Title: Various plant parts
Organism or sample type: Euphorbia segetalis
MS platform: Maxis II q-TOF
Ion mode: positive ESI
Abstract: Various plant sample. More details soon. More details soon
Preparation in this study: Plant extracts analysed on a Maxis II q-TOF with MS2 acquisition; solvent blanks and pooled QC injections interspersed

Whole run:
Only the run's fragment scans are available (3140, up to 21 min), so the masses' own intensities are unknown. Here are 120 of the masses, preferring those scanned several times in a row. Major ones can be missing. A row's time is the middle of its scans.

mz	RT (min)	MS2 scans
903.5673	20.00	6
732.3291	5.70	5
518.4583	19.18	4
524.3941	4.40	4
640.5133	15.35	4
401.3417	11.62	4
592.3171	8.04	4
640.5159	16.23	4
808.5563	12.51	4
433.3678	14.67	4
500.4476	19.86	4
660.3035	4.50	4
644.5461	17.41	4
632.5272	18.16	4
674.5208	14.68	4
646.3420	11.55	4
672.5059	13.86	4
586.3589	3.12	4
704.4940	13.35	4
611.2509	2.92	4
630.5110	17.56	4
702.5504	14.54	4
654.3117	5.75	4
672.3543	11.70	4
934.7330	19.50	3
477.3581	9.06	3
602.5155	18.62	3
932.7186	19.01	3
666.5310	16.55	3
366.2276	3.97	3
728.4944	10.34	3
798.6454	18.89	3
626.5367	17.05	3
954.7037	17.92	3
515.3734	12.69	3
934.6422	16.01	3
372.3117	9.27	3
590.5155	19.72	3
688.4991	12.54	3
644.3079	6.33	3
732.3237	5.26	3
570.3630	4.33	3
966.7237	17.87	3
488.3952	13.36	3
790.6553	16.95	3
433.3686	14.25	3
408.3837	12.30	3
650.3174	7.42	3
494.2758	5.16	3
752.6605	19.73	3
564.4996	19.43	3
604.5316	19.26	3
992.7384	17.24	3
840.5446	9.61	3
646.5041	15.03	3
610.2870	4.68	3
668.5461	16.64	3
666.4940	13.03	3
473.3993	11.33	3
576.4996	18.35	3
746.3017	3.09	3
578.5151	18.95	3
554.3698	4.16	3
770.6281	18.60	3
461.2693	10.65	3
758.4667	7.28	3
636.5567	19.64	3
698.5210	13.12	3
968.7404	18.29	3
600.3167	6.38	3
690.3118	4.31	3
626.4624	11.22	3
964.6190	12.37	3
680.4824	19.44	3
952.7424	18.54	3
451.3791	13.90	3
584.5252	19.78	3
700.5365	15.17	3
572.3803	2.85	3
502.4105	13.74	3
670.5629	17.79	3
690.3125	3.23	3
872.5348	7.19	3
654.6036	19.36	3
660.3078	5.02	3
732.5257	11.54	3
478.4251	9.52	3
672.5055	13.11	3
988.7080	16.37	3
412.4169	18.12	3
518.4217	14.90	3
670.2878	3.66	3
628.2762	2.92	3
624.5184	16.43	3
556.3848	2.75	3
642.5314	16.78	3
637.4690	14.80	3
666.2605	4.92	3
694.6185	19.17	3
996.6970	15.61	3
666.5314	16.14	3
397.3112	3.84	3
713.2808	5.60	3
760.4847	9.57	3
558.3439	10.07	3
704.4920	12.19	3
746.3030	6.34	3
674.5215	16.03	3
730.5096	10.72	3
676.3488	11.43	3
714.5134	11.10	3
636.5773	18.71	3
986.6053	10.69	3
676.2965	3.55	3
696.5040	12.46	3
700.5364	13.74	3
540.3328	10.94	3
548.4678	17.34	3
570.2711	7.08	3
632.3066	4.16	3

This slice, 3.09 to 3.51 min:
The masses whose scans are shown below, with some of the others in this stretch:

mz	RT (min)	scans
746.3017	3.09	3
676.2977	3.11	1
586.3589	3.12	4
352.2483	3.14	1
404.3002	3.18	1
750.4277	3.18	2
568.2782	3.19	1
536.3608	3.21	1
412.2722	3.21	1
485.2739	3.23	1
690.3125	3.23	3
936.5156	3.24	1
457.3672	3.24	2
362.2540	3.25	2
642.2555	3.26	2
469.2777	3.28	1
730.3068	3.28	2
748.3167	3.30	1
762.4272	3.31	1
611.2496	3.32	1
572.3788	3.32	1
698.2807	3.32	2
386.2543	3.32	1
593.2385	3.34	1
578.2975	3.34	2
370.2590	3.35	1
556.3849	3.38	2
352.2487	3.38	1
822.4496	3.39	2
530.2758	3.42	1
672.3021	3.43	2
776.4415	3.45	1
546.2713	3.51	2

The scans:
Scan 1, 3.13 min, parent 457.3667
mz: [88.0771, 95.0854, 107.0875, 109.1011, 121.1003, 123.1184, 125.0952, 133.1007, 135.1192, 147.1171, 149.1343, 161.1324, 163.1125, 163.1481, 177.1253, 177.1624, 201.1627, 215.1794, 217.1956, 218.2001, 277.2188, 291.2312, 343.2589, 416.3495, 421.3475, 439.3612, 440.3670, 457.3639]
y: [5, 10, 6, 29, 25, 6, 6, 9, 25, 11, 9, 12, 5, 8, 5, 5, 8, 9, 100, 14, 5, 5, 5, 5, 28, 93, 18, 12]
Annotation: C30H49O3+; most likely C30H48O3 as [M+H]+. No structure assigned.
Peaks: m/z 457.3639 C30H49O3+ precursor; m/z 421.3475 C30H45O+; m/z 291.2312 C19H31O2+; m/z 217.1956 C16H25+; m/z 215.1794 C16H23+; m/z 201.1627 C15H21+; m/z 177.1624 C13H21+; m/z 163.1481 C12H19+; m/z 161.1324 C12H17+; m/z 147.1171 C11H15+; m/z 125.0952 C8H13O+; m/z 109.1011 C8H13+; m/z 95.0854 C7H11+

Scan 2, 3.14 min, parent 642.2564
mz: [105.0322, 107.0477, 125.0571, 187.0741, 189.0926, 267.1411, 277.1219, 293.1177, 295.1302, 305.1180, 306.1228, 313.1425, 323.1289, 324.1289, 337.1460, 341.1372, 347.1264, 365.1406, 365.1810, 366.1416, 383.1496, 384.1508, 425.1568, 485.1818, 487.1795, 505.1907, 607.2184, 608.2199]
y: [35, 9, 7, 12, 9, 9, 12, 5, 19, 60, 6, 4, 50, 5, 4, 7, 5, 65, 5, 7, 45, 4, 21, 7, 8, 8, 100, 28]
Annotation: The ion is C33H40NO12+.
Peaks: m/z 607.2184 C33H35O11+; m/z 487.1795 C22H31O12+; m/z 485.1818 C26H29O9+; m/z 425.1568 C24H25O7+; m/z 383.1496 C22H23O6+; m/z 365.1810 C16H29O9+; m/z 347.1264 C22H19O4+; m/z 341.1372 C20H21O5+; m/z 324.1289 C12H22NO9+; m/z 323.1289 C23H17NO+•; m/z 313.1425 C19H21O4+; m/z 305.1180 C20H17O3+; m/z 293.1177 C19H17O3+; m/z 277.1219 C19H17O2+; m/z 187.0741 C12H11O2+

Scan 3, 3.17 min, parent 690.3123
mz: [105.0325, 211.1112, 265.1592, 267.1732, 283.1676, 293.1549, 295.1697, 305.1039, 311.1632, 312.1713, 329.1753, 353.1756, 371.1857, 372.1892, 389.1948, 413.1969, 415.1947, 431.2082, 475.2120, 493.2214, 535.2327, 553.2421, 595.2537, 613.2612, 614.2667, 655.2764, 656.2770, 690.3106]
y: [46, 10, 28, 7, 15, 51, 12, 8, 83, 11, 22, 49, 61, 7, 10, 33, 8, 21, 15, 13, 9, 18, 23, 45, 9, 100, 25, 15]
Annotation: The ion is C35H48NO13+.
Peaks: m/z 690.3106 C35H48NO13+ precursor; m/z 655.2764 C35H43O12+; m/z 613.2612 C33H41O11+; m/z 595.2537 C33H39O10+; m/z 553.2421 C31H37O9+; m/z 493.2214 C29H33O7+; m/z 431.2082 C27H29NO4+•; m/z 415.1947 C20H31O9+; m/z 413.1969 C24H29O6+; m/z 389.1948 C22H29O6+; m/z 371.1857 C22H27O5+; m/z 353.1756 C25H23NO+•; m/z 329.1753 C20H25O4+; m/z 312.1713 C20H24O3+•; m/z 311.1632 C20H23O3+; m/z 295.1697 C20H23O2+; m/z 283.1676 C19H23O2+; m/z 267.1732 C19H23O+; m/z 265.1592 C19H21O+; m/z 211.1112 C15H15O+; m/z 105.0325 C7H5O+

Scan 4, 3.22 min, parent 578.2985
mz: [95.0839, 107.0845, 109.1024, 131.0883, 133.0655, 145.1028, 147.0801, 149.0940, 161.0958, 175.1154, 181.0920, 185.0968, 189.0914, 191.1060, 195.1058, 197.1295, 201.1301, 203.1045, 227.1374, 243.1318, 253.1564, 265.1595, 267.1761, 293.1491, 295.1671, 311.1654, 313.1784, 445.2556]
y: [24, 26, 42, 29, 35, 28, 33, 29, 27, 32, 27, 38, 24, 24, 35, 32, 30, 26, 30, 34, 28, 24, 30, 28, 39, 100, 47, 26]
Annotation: Best ion formula, uncertain: C30H44NO10+. A better scan would help confirm this.

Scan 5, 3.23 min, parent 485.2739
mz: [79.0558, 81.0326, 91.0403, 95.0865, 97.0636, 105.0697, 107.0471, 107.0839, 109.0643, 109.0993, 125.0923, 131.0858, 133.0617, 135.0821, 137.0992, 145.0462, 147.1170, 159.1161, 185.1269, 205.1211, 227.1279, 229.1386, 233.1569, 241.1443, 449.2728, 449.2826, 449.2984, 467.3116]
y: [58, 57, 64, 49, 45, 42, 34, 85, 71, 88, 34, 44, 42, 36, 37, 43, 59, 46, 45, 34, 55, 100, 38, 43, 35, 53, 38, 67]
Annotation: Best ion formula, uncertain: C25H41O9+. Much of the strong signal is not assigned to this ion.

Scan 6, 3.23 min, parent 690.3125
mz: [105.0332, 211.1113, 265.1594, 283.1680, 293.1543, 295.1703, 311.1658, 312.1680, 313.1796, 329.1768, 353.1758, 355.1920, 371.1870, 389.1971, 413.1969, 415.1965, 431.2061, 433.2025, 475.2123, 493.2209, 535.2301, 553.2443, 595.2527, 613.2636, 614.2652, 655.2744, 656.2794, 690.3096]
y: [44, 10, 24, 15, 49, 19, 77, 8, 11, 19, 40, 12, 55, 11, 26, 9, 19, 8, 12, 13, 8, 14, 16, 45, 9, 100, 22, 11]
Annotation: The ion is C35H48NO13+.
Peaks: m/z 690.3096 C35H48NO13+ precursor; m/z 655.2744 C35H43O12+; m/z 613.2636 C33H41O11+; m/z 595.2527 C33H39O10+; m/z 493.2209 C29H33O7+; m/z 431.2061 C24H31O7+; m/z 415.1965 C20H31O9+; m/z 413.1969 C24H29O6+; m/z 389.1971 C25H27NO3+•; m/z 371.1870 C25H25NO2+•; m/z 355.1920 C25H25NO+•; m/z 353.1758 C25H23NO+•; m/z 329.1768 C23H23NO+•; m/z 313.1796 C20H25O3+; m/z 311.1658 C23H21N+•; m/z 293.1543 C20H21O2+; m/z 283.1680 C19H23O2+; m/z 211.1113 C15H15O+; m/z 105.0332 C7H5O+

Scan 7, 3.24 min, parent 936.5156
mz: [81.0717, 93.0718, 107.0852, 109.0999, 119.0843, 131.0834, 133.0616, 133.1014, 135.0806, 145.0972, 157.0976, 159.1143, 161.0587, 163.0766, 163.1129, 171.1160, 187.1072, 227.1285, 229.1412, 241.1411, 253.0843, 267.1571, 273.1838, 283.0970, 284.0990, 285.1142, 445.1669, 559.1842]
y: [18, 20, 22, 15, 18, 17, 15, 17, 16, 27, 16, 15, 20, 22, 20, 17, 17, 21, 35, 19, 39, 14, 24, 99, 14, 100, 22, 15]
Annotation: Low-mass fragments fit 171.1160 C13H15+, 145.0972 C6H13N2O2+, 135.0806 C9H11O+, 107.0852 C8H11+.

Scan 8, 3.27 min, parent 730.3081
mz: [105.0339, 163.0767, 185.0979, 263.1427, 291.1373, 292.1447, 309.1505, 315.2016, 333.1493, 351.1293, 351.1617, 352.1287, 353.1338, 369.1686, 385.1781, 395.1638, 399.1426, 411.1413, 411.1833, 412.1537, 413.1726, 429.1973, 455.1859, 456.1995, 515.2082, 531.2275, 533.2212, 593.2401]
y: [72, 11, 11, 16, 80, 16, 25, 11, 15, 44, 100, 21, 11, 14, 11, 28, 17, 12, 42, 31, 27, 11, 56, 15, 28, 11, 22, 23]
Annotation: The ion is C37H48NO14+.
Peaks: m/z 593.2401 C36H35NO7+•; m/z 533.2212 C24H37O13+; m/z 531.2275 C24H37NO12+•; m/z 456.1995 C25H30NO7+; m/z 429.1973 C17H33O12+; m/z 413.1726 C27H25O4+; m/z 411.1833 C17H31O11+; m/z 411.1413 C23H23O7+; m/z 399.1426 C22H23O7+; m/z 395.1638 C27H23O3+; m/z 385.1781 C26H25O3+; m/z 369.1686 C22H25O5+; m/z 352.1287 C21H20O5+•; m/z 351.1617 C25H21NO+•; m/z 351.1293 C14H23O10+; m/z 333.1493 C22H21O3+; m/z 309.1505 C23H19N+•; m/z 292.1447 C20H20O2+•; m/z 291.1373 C20H19O2+; m/z 263.1427 C19H19O+; m/z 105.0339 C7H5O+

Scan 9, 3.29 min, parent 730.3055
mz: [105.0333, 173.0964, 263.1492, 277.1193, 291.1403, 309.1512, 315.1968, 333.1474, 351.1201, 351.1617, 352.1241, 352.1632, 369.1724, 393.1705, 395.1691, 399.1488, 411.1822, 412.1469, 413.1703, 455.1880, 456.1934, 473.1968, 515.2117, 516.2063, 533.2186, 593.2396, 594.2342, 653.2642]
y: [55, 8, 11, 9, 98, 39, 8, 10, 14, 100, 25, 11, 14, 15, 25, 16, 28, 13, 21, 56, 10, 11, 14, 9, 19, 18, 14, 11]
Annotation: The ion is C37H48NO14+.
Peaks: m/z 653.2642 C31H43NO14+•; m/z 594.2342 C32H36NO10+; m/z 593.2396 C36H35NO7+•; m/z 533.2186 C34H31NO5+•; m/z 516.2063 C23H34NO12+; m/z 515.2117 C24H35O12+; m/z 473.1968 C29H29O6+; m/z 455.1880 C22H31O10+; m/z 411.1822 C27H25NO3+•; m/z 399.1488 C15H27O12+; m/z 395.1691 C20H27O8+; m/z 393.1705 C24H25O5+; m/z 369.1724 C25H23NO2+•; m/z 352.1241 C13H22NO10+; m/z 351.1617 C25H21NO+•; m/z 333.1474 C22H21O3+; m/z 309.1512 C23H19N+•; m/z 263.1492 C12H23O6+; m/z 173.0964 C12H13O+; m/z 105.0333 C7H5O+

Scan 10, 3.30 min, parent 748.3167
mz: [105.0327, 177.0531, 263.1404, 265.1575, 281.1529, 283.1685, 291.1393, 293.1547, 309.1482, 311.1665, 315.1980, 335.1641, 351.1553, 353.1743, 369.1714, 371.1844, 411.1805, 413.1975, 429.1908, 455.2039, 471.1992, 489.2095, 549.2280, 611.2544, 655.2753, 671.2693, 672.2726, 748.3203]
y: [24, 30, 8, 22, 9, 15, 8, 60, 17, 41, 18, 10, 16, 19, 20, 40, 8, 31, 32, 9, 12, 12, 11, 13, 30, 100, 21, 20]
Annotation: The ion is C37H50NO15+.
Peaks: m/z 748.3203 C37H50NO15+ precursor; m/z 671.2693 C35H43O13+; m/z 655.2753 C35H43O12+; m/z 611.2544 C29H41NO13+•; m/z 489.2095 C26H33O9+; m/z 471.1992 C26H31O8+; m/z 455.2039 C26H31O7+; m/z 429.1908 C24H29O7+; m/z 413.1975 C27H27NO3+•; m/z 411.1805 C24H27O6+; m/z 371.1844 C22H27O5+; m/z 369.1714 C25H23NO2+•; m/z 353.1743 C22H25O4+; m/z 335.1641 C22H23O3+; m/z 315.1980 C23H25N+•; m/z 311.1665 C23H21N+•; m/z 309.1482 C20H21O3+; m/z 283.1685 C19H23O2+; m/z 281.1529 C19H21O2+; m/z 265.1575 C19H21O+; m/z 105.0327 C7H5O+

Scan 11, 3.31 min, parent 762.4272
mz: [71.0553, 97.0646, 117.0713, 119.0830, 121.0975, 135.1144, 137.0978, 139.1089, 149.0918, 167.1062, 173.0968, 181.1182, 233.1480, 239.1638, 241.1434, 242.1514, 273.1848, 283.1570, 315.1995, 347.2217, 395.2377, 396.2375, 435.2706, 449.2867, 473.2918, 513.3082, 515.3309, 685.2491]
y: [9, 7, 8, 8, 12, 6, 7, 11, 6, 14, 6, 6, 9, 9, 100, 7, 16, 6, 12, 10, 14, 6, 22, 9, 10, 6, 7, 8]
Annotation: Low-mass fragments fit 149.0918 C5H13N2O3+, 97.0646 C6H9O+.

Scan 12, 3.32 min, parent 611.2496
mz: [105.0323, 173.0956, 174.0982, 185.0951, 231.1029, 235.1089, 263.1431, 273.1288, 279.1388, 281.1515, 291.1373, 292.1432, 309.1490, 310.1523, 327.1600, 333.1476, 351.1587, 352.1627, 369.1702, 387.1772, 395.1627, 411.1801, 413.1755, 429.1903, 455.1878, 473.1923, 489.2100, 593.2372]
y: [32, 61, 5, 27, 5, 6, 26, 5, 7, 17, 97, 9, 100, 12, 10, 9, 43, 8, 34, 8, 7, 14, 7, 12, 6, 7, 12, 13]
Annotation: C33H39O11+; most likely C33H38O11 as [M+H]+. No structure assigned. Class: Prenol lipids.
Peaks: m/z 593.2372 C33H37O10+; m/z 489.2100 C26H33O9+; m/z 455.1878 C22H31O10+; m/z 429.1903 C24H29O7+; m/z 413.1755 C27H25O4+; m/z 411.1801 C24H27O6+; m/z 369.1702 C22H25O5+; m/z 351.1587 C22H23O4+; m/z 333.1476 C22H21O3+; m/z 309.1490 C20H21O3+; m/z 291.1373 C20H19O2+; m/z 263.1431 C19H19O+; m/z 185.0951 C13H13O+; m/z 173.0956 C12H13O+; m/z 105.0323 C7H5O+

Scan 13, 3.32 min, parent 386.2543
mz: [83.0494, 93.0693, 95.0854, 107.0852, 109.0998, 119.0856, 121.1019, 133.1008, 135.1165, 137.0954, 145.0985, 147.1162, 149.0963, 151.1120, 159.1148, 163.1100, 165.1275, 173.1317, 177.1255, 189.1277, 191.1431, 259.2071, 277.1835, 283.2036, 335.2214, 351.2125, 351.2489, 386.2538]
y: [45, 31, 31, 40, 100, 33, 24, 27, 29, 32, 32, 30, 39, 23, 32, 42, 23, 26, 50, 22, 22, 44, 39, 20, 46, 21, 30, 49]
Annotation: The ion is C20H36NO6+. A better scan would help confirm this.

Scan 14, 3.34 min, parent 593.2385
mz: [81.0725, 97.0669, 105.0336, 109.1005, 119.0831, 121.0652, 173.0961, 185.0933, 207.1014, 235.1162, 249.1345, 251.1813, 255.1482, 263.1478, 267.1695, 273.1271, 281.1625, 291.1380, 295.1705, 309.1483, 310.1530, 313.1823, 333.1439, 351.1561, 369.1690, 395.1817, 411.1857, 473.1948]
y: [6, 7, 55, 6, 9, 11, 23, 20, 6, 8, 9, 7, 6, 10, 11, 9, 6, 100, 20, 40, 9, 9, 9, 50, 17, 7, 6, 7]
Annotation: Elutes with scan 12, and the two masses fit one molecule, C33H38O11, as [M+H]+ there and [M+H-H2O]+ here. That would make the ion C33H37O10+.
Peaks: m/z 473.1948 C29H29O6+; m/z 369.1690 C22H25O5+; m/z 309.1483 C20H21O3+; m/z 291.1380 C20H19O2+; m/z 273.1271 C20H17O+; m/z 263.1478 C12H23O6+; m/z 235.1162 C10H19O6+; m/z 207.1014 C12H15O3+; m/z 173.0961 C12H13O+; m/z 121.0652 C8H9O+; m/z 109.1005 C8H13+; m/z 105.0336 C7H5O+

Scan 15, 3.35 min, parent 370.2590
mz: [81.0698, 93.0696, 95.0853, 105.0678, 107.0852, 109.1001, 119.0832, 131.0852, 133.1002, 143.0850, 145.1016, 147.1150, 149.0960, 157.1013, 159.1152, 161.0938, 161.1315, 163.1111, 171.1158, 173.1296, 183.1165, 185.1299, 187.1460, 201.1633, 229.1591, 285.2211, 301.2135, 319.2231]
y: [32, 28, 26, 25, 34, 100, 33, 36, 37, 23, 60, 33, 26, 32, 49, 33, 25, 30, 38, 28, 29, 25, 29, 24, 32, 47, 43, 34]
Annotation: The ion is C20H36NO5+. This ion alone may not settle the call.
Peaks: m/z 201.1633 C15H21+; m/z 183.1165 C14H15+; m/z 171.1158 C13H15+; m/z 163.1111 C11H15O+; m/z 161.1315 C12H17+; m/z 157.1013 C12H13+; m/z 149.0960 C10H13O+; m/z 145.1016 C11H13+; m/z 143.0850 C11H11+; m/z 131.0852 C10H11+; m/z 109.1001 C8H13+; m/z 107.0852 C8H11+; m/z 95.0853 C7H11+; m/z 93.0696 C7H9+; m/z 81.0698 C6H9+

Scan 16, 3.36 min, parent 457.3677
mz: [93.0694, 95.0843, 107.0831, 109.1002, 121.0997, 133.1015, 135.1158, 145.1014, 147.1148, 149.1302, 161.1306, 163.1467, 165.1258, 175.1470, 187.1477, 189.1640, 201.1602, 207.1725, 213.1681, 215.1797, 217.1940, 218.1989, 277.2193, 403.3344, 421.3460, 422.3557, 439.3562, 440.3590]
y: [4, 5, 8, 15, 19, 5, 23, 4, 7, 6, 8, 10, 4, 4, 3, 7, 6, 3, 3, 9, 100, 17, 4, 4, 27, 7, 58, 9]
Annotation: C30H49O3+; most likely C30H48O3 as [M+H]+. No structure assigned.
Peaks: m/z 439.3562 C30H47O2+; m/z 421.3460 C30H45O+; m/z 403.3344 C30H43+; m/z 217.1940 C16H25+; m/z 215.1797 C16H23+; m/z 189.1640 C14H21+; m/z 145.1014 C11H13+; m/z 135.1158 C10H15+; m/z 109.1002 C8H13+; m/z 93.0694 C7H9+

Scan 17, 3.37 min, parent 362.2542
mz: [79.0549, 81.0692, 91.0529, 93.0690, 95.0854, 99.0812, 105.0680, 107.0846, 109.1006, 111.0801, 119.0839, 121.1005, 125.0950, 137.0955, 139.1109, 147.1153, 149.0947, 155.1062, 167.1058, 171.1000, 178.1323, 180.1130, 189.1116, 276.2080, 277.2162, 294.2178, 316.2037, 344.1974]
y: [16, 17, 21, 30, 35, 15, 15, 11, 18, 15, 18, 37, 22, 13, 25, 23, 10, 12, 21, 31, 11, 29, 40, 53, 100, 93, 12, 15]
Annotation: C18H36NO6+; most likely C18H32O6 as [M+NH4]+. No structure assigned.

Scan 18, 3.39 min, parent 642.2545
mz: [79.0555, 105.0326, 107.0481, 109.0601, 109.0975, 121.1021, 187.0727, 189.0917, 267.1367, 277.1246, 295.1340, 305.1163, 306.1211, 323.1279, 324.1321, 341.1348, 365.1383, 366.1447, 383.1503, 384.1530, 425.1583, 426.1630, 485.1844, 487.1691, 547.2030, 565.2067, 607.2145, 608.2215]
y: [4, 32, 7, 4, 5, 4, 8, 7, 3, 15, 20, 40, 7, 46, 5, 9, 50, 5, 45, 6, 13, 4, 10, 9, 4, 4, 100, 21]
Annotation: The ion is C33H40NO12+.
Peaks: m/z 608.2215 C33H36O11+•; m/z 607.2145 C33H35O11+; m/z 425.1583 C24H25O7+; m/z 383.1503 C25H21NO3+•; m/z 365.1383 C22H21O5+; m/z 323.1279 C20H19O4+; m/z 305.1163 C20H17O3+; m/z 295.1340 C22H17N+•; m/z 107.0481 C7H7O+; m/z 105.0326 C7H5O+

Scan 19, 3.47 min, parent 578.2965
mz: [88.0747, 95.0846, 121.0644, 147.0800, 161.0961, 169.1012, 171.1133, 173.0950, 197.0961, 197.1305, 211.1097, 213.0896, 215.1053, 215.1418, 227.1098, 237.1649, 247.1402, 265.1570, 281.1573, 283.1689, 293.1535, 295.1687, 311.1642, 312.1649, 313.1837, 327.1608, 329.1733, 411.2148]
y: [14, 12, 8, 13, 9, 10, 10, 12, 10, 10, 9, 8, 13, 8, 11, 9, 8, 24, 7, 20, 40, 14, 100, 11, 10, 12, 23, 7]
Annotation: Best ion formula, uncertain: C30H44NO10+.
Peaks: m/z 411.2148 C25H31O5+; m/z 329.1733 C20H25O4+; m/z 313.1837 C13H29O8+; m/z 311.1642 C20H23O3+; m/z 295.1687 C20H23O2+; m/z 293.1535 C20H21O2+; m/z 283.1689 C19H23O2+; m/z 265.1570 C19H21O+; m/z 215.1418 C15H19O+; m/z 215.1053 C14H15O2+; m/z 213.0896 C14H13O2+; m/z 197.0961 C14H13O+; m/z 173.0950 C12H13O+; m/z 169.1012 C13H13+; m/z 161.0961 C11H13O+; m/z 147.0800 C10H11O+; m/z 121.0644 C8H9O+; m/z 95.0846 C7H11+

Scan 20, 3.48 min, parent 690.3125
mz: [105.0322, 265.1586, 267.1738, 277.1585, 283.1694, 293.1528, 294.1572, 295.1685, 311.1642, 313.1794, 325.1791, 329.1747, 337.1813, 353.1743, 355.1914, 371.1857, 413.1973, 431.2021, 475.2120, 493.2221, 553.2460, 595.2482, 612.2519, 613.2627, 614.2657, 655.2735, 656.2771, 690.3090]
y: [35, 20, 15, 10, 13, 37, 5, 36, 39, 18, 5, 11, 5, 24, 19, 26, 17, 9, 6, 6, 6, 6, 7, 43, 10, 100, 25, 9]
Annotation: C35H48NO13+; most likely C35H44O13 as [M+NH4]+. No structure assigned.
Peaks: m/z 690.3090 C35H48NO13+ precursor; m/z 655.2735 C35H43O12+; m/z 613.2627 C33H41O11+; m/z 493.2221 C29H33O7+; m/z 371.1857 C22H27O5+; m/z 355.1914 C25H25NO+•; m/z 353.1743 C22H25O4+; m/z 329.1747 C20H25O4+; m/z 325.1791 C21H25O3+; m/z 313.1794 C20H25O3+; m/z 311.1642 C20H23O3+; m/z 295.1685 C20H23O2+; m/z 293.1528 C20H21O2+; m/z 283.1694 C19H23O2+; m/z 277.1585 C20H21O+; m/z 267.1738 C19H23O+; m/z 265.1586 C19H21O+; m/z 105.0322 C7H5O+

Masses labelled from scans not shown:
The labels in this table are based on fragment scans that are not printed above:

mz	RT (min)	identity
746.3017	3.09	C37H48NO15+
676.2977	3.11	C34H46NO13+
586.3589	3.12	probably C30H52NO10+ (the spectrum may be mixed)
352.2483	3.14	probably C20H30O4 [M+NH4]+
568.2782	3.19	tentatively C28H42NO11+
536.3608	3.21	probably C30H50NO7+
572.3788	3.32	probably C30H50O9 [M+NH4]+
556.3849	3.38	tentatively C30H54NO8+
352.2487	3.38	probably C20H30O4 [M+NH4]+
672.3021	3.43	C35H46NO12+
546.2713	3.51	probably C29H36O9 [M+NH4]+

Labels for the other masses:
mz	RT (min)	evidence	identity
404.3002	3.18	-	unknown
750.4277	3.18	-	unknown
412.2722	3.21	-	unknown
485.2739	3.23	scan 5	tentatively C25H41O9+ (the spectrum may be mixed)
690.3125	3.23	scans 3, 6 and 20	probably C35H44O13 [M+NH4]+
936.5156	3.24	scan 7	unknown
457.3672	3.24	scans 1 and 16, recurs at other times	probably C30H48O3 [M+H]+ (perhaps background, or a peak's tail)
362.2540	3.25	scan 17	probably C18H32O6 [M+NH4]+
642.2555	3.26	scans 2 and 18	C33H40NO12+
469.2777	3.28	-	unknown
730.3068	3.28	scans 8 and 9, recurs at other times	C37H48NO14+ (perhaps background, or a peak's tail)
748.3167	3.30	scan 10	C37H50NO15+
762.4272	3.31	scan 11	unknown
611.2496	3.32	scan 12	probably C33H38O11 [M+H]+
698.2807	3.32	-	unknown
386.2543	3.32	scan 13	probably C20H36NO6+
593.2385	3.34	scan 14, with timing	probably [M+H-H2O]+ of the molecule that gives 611.2496 (C33H38O11)
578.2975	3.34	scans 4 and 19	tentatively C30H44NO10+
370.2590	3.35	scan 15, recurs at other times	probably C20H36NO5+ (perhaps background, or a peak's tail)
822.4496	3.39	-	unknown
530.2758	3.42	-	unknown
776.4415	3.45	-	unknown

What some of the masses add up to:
- At 3.32 min, 2 masses probably come from one molecule, C33H38O11: 611.2496 [M+H]+ and 593.2385 [M+H-H2O]+.